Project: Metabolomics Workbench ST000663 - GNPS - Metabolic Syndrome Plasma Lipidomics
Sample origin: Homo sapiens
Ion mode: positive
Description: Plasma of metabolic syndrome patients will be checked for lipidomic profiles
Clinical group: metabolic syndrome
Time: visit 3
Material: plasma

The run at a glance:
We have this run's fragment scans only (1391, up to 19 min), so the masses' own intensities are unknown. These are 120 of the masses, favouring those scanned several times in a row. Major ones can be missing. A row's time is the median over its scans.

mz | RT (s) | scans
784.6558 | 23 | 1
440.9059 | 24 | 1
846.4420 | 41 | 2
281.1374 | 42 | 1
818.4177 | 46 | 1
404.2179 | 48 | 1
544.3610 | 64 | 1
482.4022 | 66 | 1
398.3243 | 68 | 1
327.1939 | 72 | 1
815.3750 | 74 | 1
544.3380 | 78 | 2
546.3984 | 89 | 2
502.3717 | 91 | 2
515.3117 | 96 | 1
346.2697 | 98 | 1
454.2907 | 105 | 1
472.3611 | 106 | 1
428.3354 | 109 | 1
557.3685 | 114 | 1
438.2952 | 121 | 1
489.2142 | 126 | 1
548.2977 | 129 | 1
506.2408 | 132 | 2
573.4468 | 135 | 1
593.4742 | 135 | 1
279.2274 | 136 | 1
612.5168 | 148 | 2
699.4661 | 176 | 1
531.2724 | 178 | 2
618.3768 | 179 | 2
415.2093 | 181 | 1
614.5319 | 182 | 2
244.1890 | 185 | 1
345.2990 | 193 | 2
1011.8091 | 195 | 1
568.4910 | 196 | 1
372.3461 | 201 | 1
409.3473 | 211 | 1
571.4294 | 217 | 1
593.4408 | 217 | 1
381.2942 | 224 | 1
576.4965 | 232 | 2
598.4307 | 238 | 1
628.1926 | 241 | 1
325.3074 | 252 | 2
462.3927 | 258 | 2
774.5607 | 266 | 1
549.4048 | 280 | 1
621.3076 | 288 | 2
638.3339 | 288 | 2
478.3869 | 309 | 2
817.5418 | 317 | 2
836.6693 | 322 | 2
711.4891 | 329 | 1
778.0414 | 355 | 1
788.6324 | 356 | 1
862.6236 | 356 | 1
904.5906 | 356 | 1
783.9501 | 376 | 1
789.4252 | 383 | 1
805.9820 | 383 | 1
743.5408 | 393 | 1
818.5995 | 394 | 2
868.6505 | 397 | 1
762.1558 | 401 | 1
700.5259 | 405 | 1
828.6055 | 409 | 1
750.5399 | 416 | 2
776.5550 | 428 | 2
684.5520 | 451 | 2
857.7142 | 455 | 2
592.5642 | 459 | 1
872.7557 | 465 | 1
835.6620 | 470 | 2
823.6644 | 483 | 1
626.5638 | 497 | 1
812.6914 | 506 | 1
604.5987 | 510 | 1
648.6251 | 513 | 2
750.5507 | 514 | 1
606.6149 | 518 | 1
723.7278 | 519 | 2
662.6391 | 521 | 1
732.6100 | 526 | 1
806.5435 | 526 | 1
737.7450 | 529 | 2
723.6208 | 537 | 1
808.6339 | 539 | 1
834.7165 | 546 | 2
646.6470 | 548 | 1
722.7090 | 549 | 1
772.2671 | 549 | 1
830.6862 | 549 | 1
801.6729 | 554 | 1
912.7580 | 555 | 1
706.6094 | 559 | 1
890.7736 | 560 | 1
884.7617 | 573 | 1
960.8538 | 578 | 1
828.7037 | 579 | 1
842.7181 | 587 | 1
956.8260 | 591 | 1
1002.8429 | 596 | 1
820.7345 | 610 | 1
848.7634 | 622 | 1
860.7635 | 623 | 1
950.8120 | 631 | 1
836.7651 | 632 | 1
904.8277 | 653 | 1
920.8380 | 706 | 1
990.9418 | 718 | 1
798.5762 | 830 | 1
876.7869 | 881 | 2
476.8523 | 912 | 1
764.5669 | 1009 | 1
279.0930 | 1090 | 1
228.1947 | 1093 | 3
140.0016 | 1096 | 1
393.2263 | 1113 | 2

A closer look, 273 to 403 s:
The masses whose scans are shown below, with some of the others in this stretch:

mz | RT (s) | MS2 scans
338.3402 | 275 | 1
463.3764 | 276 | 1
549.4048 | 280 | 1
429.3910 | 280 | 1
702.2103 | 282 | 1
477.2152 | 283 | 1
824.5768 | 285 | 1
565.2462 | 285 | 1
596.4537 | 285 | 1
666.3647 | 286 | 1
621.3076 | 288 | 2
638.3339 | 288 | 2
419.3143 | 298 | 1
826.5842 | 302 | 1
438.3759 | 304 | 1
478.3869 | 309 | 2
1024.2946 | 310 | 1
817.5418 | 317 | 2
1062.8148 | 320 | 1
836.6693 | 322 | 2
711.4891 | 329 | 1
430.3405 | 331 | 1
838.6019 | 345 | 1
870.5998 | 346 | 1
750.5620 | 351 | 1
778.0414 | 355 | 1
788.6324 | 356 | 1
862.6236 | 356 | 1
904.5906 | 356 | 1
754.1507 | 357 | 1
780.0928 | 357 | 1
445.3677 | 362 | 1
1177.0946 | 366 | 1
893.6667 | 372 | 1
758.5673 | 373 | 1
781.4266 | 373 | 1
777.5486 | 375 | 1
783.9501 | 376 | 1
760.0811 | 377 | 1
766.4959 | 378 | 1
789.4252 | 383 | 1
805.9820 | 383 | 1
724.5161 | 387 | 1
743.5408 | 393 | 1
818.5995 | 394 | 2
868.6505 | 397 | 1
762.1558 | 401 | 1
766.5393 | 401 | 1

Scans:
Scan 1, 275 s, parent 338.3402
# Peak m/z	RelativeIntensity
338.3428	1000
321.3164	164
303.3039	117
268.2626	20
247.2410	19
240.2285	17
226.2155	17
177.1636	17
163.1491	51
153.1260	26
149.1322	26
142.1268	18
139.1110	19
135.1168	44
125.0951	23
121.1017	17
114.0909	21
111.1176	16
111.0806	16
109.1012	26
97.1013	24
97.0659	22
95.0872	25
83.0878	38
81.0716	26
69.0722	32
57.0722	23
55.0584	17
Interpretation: A weak lead: FA 22:1 amide, C22H43NO, [M+H]+. (p = 0.50).
Peak assignments: 338.3428: C22H44NO+ precursor; 321.3164: C22H41O+ (loss of NH3); 303.3039: C22H39+ (loss of H2O + NH3); 268.2626: C17H34NO+ (loss of C5H10); 226.2155: C14H28NO+; 177.1636: C13H21+; 149.1322: C11H17+; 139.1110: C9H15O+; 135.1168: C10H15+; 125.0951: C8H13O+; 121.1017: C9H13+; 114.0909: C6H12NO+; 111.1176: C8H15+; 111.0806: C7H11O+; 109.1012: C8H13+; 97.1013: C7H13+

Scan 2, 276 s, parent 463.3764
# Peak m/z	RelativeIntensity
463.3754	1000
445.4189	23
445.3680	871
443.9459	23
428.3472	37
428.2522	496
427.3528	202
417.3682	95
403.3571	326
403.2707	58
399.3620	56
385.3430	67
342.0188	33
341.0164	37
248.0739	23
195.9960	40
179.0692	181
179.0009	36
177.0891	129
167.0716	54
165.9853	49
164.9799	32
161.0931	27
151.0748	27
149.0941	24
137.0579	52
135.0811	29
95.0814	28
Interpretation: Best ion formula, uncertain: C29H51O4+. This spectrum alone may not be enough to confirm it. (p = 0.54).
Candidates for C29H50O4 [M+H]+, with the chance of each: CC1=C(C)C(=O)C2(CCC(C)(O)CCCC(C)CCCC(C)CCCC(C)C)OC2(C)C1=O (0.05); Alpha-Tocospiro A, CC(=O)C1(O)C(C)=C(C)C(=O)C12CCC(C)(CCCC(C)CCCC(C)CCCC(C)C)O2 (0.05); CC1=C(CCC(C)(O)CCCC(C)CCCC(C)CCCC(C)C)C(=O)C2(C)OC2(C)C1=O (0.05); something else (0.85)
Peak assignments: 463.3754: C29H51O4+ precursor; 445.3680: C29H49O3+ (loss of H2O); 403.3571: C27H47O2+ (loss of C2H4O2); 399.3620: C28H47O+ (loss of CH2O2 + H2O); 179.0692: C10H11O3+

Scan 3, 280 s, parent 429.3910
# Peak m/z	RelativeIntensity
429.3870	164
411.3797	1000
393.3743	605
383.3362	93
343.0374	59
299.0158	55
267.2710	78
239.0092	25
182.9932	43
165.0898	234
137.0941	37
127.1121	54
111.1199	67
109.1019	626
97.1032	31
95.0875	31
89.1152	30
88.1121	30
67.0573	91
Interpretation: Best ion formula, uncertain: C26H53O4+. This ion alone may not settle the call.

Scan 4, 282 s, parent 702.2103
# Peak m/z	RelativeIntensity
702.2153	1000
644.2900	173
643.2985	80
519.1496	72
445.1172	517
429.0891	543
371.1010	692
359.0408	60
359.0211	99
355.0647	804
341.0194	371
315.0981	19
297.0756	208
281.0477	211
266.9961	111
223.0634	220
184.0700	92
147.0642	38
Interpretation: Likely siloxane background ion. (p = 0.95)

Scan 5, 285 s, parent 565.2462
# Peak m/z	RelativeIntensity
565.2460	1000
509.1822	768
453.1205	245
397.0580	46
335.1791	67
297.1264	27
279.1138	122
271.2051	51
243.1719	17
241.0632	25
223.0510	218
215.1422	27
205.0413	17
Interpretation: Best ion formula, uncertain: C29H43O7P2+. (p = 0.58).
Peak assignments: 565.2460: C29H43O7P2+ precursor; 509.1822: C25H35O7P2+ (loss of C4H8); 453.1205: C21H27O7P2+; 397.0580: C17H19O7P2+; 335.1791: C26H23+; 279.1138: C15H20O3P+; 271.2051: C19H27O+; 223.0510: C11H12O3P+

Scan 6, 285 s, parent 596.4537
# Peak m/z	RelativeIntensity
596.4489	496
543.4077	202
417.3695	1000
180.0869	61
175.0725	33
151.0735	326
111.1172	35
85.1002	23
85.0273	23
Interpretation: Best ion formula, uncertain: C31H65NO7P+. The selected precursor is its M+2 isotope peak.

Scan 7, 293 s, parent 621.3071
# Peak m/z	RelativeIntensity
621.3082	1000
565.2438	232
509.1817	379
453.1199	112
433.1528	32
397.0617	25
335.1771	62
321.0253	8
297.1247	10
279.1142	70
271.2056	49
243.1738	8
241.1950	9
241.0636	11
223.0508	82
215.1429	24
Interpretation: C33H51O7P2+; most likely C33H50O7P2 as [M+H]+. No structure assigned.

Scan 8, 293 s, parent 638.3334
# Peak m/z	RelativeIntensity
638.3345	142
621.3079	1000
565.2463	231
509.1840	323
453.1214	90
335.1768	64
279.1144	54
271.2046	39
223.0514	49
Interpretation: Elutes with scan 7, and together they fit one molecule, C33H50O7P2, as [M+H]+ there and [M+NH4]+ here. That would make the ion C33H54NO7P2+.
Candidates for C33H50O7P2 [M+NH4]+, with the chance of each: CC(C)(C)c1ccc(OP2OCC3(CO2)COP(=O)(Oc2ccc(C(C)(C)C)cc2C(C)(C)C)OC3)c(C(C)(C)C)c1 (0.39); something else (0.61)
Peak assignments: 638.3345: C33H54NO7P2+ precursor; 621.3079: C33H51O7P2+ (loss of NH3); 565.2463: C29H43O7P2+ (loss of C4H11N); 509.1840: C25H35O7P2+; 453.1214: C21H27O7P2+; 335.1768: C19H28O3P+; 279.1144: C15H20O3P+; 223.0514: C11H12O3P+

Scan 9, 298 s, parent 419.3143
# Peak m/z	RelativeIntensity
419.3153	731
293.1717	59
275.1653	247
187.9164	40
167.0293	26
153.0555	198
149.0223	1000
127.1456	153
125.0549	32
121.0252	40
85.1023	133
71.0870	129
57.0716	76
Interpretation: Composition C26H43O4+; not identified further. (p = 0.98). Class: Benzene and substituted derivatives. This scan alone may not settle the call.
Candidates for C26H42O4 [M+H]+, with the chance of each: Diisononyl phthalate, CC(C)CCCCCCOC(=O)c1ccccc1C(=O)OCCCCCCC(C)C (0.14); Octyl decyl phthalate, CCCCCCCCCCOC(=O)c1ccccc1C(=O)OCCCCCCCC (0.04); Dinonyl phthalate, CCCCCCCCCOC(=O)c1ccccc1C(=O)OCCCCCCCCC (0.03); something else (0.79)
Peak assignments: 419.3153: C26H43O4+ precursor; 275.1653: C17H23O3+; 149.0223: C8H5O3+

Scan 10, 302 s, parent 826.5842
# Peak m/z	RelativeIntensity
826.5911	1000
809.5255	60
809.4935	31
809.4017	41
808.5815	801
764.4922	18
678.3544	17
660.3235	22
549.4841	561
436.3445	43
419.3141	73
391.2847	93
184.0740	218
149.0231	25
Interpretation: C46H85NO9P+; most likely C46H84NO9P as [M+H]+. No structure assigned. (p = 0.71).
Peak assignments: 826.5911: C46H85NO9P+ precursor; 808.5815: C46H83NO8P+ (loss of H2O); 549.4841: C35H65O4+; 419.3141: C26H43O4+; 391.2847: C24H39O4+; 184.0740: C5H15NO4P+

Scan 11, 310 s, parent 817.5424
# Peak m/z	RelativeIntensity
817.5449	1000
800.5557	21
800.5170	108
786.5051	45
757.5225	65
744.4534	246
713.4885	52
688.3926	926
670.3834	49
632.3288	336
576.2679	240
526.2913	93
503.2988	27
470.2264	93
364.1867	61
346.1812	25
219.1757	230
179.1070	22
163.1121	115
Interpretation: Best ion formula, uncertain: C48H73N4O7+. This scan alone may not settle the call. (p = 0.66).
Peak assignments: 817.5449: C48H73N4O7+ precursor; 800.5170: C48H70N3O7+ (loss of NH3); 786.5051: C47H68N3O7+ (loss of CH5N); 757.5225: C46H69N4O5+ (loss of C2H4O2); 744.4534: C44H62N3O7+ (loss of C4H11N); 713.4885: C45H65N2O5+; 688.3926: C40H54N3O7+; 632.3288: C36H46N3O7+; 576.2679: C32H38N3O7+; 526.2913: C29H40N3O6+; 470.2264: C25H32N3O6+; 364.1867: C18H26N3O5+; 163.1121: C11H15O+

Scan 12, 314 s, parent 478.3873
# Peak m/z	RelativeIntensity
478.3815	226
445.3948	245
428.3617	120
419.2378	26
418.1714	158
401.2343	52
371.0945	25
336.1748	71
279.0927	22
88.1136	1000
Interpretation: Composition C29H52NO4+; not identified further. This scan alone may not settle the call.

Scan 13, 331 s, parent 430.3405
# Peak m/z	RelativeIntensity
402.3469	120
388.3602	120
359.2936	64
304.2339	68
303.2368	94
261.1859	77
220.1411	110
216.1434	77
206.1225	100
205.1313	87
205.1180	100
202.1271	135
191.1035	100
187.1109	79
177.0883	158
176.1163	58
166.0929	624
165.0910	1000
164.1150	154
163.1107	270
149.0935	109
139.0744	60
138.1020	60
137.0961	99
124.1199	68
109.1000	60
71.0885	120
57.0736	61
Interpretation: Best ion formula, uncertain: C26H44N3O2+.

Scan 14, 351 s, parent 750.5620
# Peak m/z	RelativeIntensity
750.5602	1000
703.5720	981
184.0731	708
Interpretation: Formula candidates: C40H81NO9P+ 0.48.

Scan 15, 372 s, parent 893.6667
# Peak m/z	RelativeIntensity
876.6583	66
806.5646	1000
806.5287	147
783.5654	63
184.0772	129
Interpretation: C51H94N2O8P+; most likely C51H90NO8P as [M+NH4]+. No structure assigned. (p = 0.73).
Peak assignments: 806.5646: C46H81NO8P+ (loss of C5H13N)

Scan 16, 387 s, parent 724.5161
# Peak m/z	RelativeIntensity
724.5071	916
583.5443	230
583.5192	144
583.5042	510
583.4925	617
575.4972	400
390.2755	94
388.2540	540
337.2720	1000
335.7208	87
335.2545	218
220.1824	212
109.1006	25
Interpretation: A weak lead: PE O-36:6, C41H72NO7P, [M+H]+. The selected precursor is its M+2 isotope peak. (p = 0.56)

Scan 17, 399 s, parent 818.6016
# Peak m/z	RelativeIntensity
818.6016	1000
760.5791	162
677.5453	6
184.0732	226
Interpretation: A weak lead: PC O-40:7, C48H84NO7P, [M+H]+. (p = 0.69).
Peak assignments: 818.6016: C48H85NO7P+ precursor; 760.5791: C46H81O6P+•; 184.0732: C5H15NO4P+

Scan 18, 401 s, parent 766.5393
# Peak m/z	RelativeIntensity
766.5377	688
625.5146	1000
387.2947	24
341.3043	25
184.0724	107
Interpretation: Composition C43H77NO8P+; not identified further.

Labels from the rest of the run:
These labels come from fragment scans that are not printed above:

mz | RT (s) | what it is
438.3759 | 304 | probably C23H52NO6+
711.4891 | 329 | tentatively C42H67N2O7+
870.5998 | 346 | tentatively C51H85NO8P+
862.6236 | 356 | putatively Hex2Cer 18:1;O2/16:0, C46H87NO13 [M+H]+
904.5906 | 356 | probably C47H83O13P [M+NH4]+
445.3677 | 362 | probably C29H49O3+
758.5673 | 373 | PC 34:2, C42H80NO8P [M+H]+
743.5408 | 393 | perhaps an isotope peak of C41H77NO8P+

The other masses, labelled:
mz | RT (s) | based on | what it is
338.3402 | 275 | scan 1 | tentatively FA 22:1 amide, C22H43NO [M+H]+, usually a lab contaminant
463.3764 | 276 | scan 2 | tentatively C29H51O4+
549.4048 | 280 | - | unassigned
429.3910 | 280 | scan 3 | tentatively C26H53O4+
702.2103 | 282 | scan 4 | probably a siloxane background ion
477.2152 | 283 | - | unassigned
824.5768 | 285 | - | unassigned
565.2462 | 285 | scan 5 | tentatively C29H43O7P2+
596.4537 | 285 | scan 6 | perhaps an isotope peak of C31H65NO7P+
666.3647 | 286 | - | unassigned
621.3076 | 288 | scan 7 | probably C33H50O7P2 [M+H]+
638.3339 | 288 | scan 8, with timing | probably [M+NH4]+ of the molecule that gives 621.3076 (C33H50O7P2)
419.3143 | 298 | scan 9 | probably C26H43O4+
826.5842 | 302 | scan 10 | probably C46H84NO9P [M+H]+
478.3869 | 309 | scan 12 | probably C29H52NO4+
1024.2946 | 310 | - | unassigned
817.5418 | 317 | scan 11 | tentatively C48H73N4O7+
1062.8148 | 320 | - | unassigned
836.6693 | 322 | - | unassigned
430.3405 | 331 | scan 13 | tentatively C26H44N3O2+
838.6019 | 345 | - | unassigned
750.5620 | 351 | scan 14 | unassigned
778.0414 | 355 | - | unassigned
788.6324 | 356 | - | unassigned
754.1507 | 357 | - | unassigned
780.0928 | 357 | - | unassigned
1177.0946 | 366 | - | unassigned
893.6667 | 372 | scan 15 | probably C51H90NO8P [M+NH4]+
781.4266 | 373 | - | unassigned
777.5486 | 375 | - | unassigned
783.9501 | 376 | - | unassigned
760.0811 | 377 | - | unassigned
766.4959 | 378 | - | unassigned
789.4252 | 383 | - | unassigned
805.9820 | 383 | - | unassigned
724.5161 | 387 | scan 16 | perhaps an isotope peak of C41H73NO7P+
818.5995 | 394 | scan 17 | tentatively PC O-40:7, C48H84NO7P [M+H]+
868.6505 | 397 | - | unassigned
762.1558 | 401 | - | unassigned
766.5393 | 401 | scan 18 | probably C43H77NO8P+

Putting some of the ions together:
- At 288 s, 2 masses probably come from one molecule, C33H50O7P2: 621.3076 [M+H]+ and 638.3339 [M+NH4]+.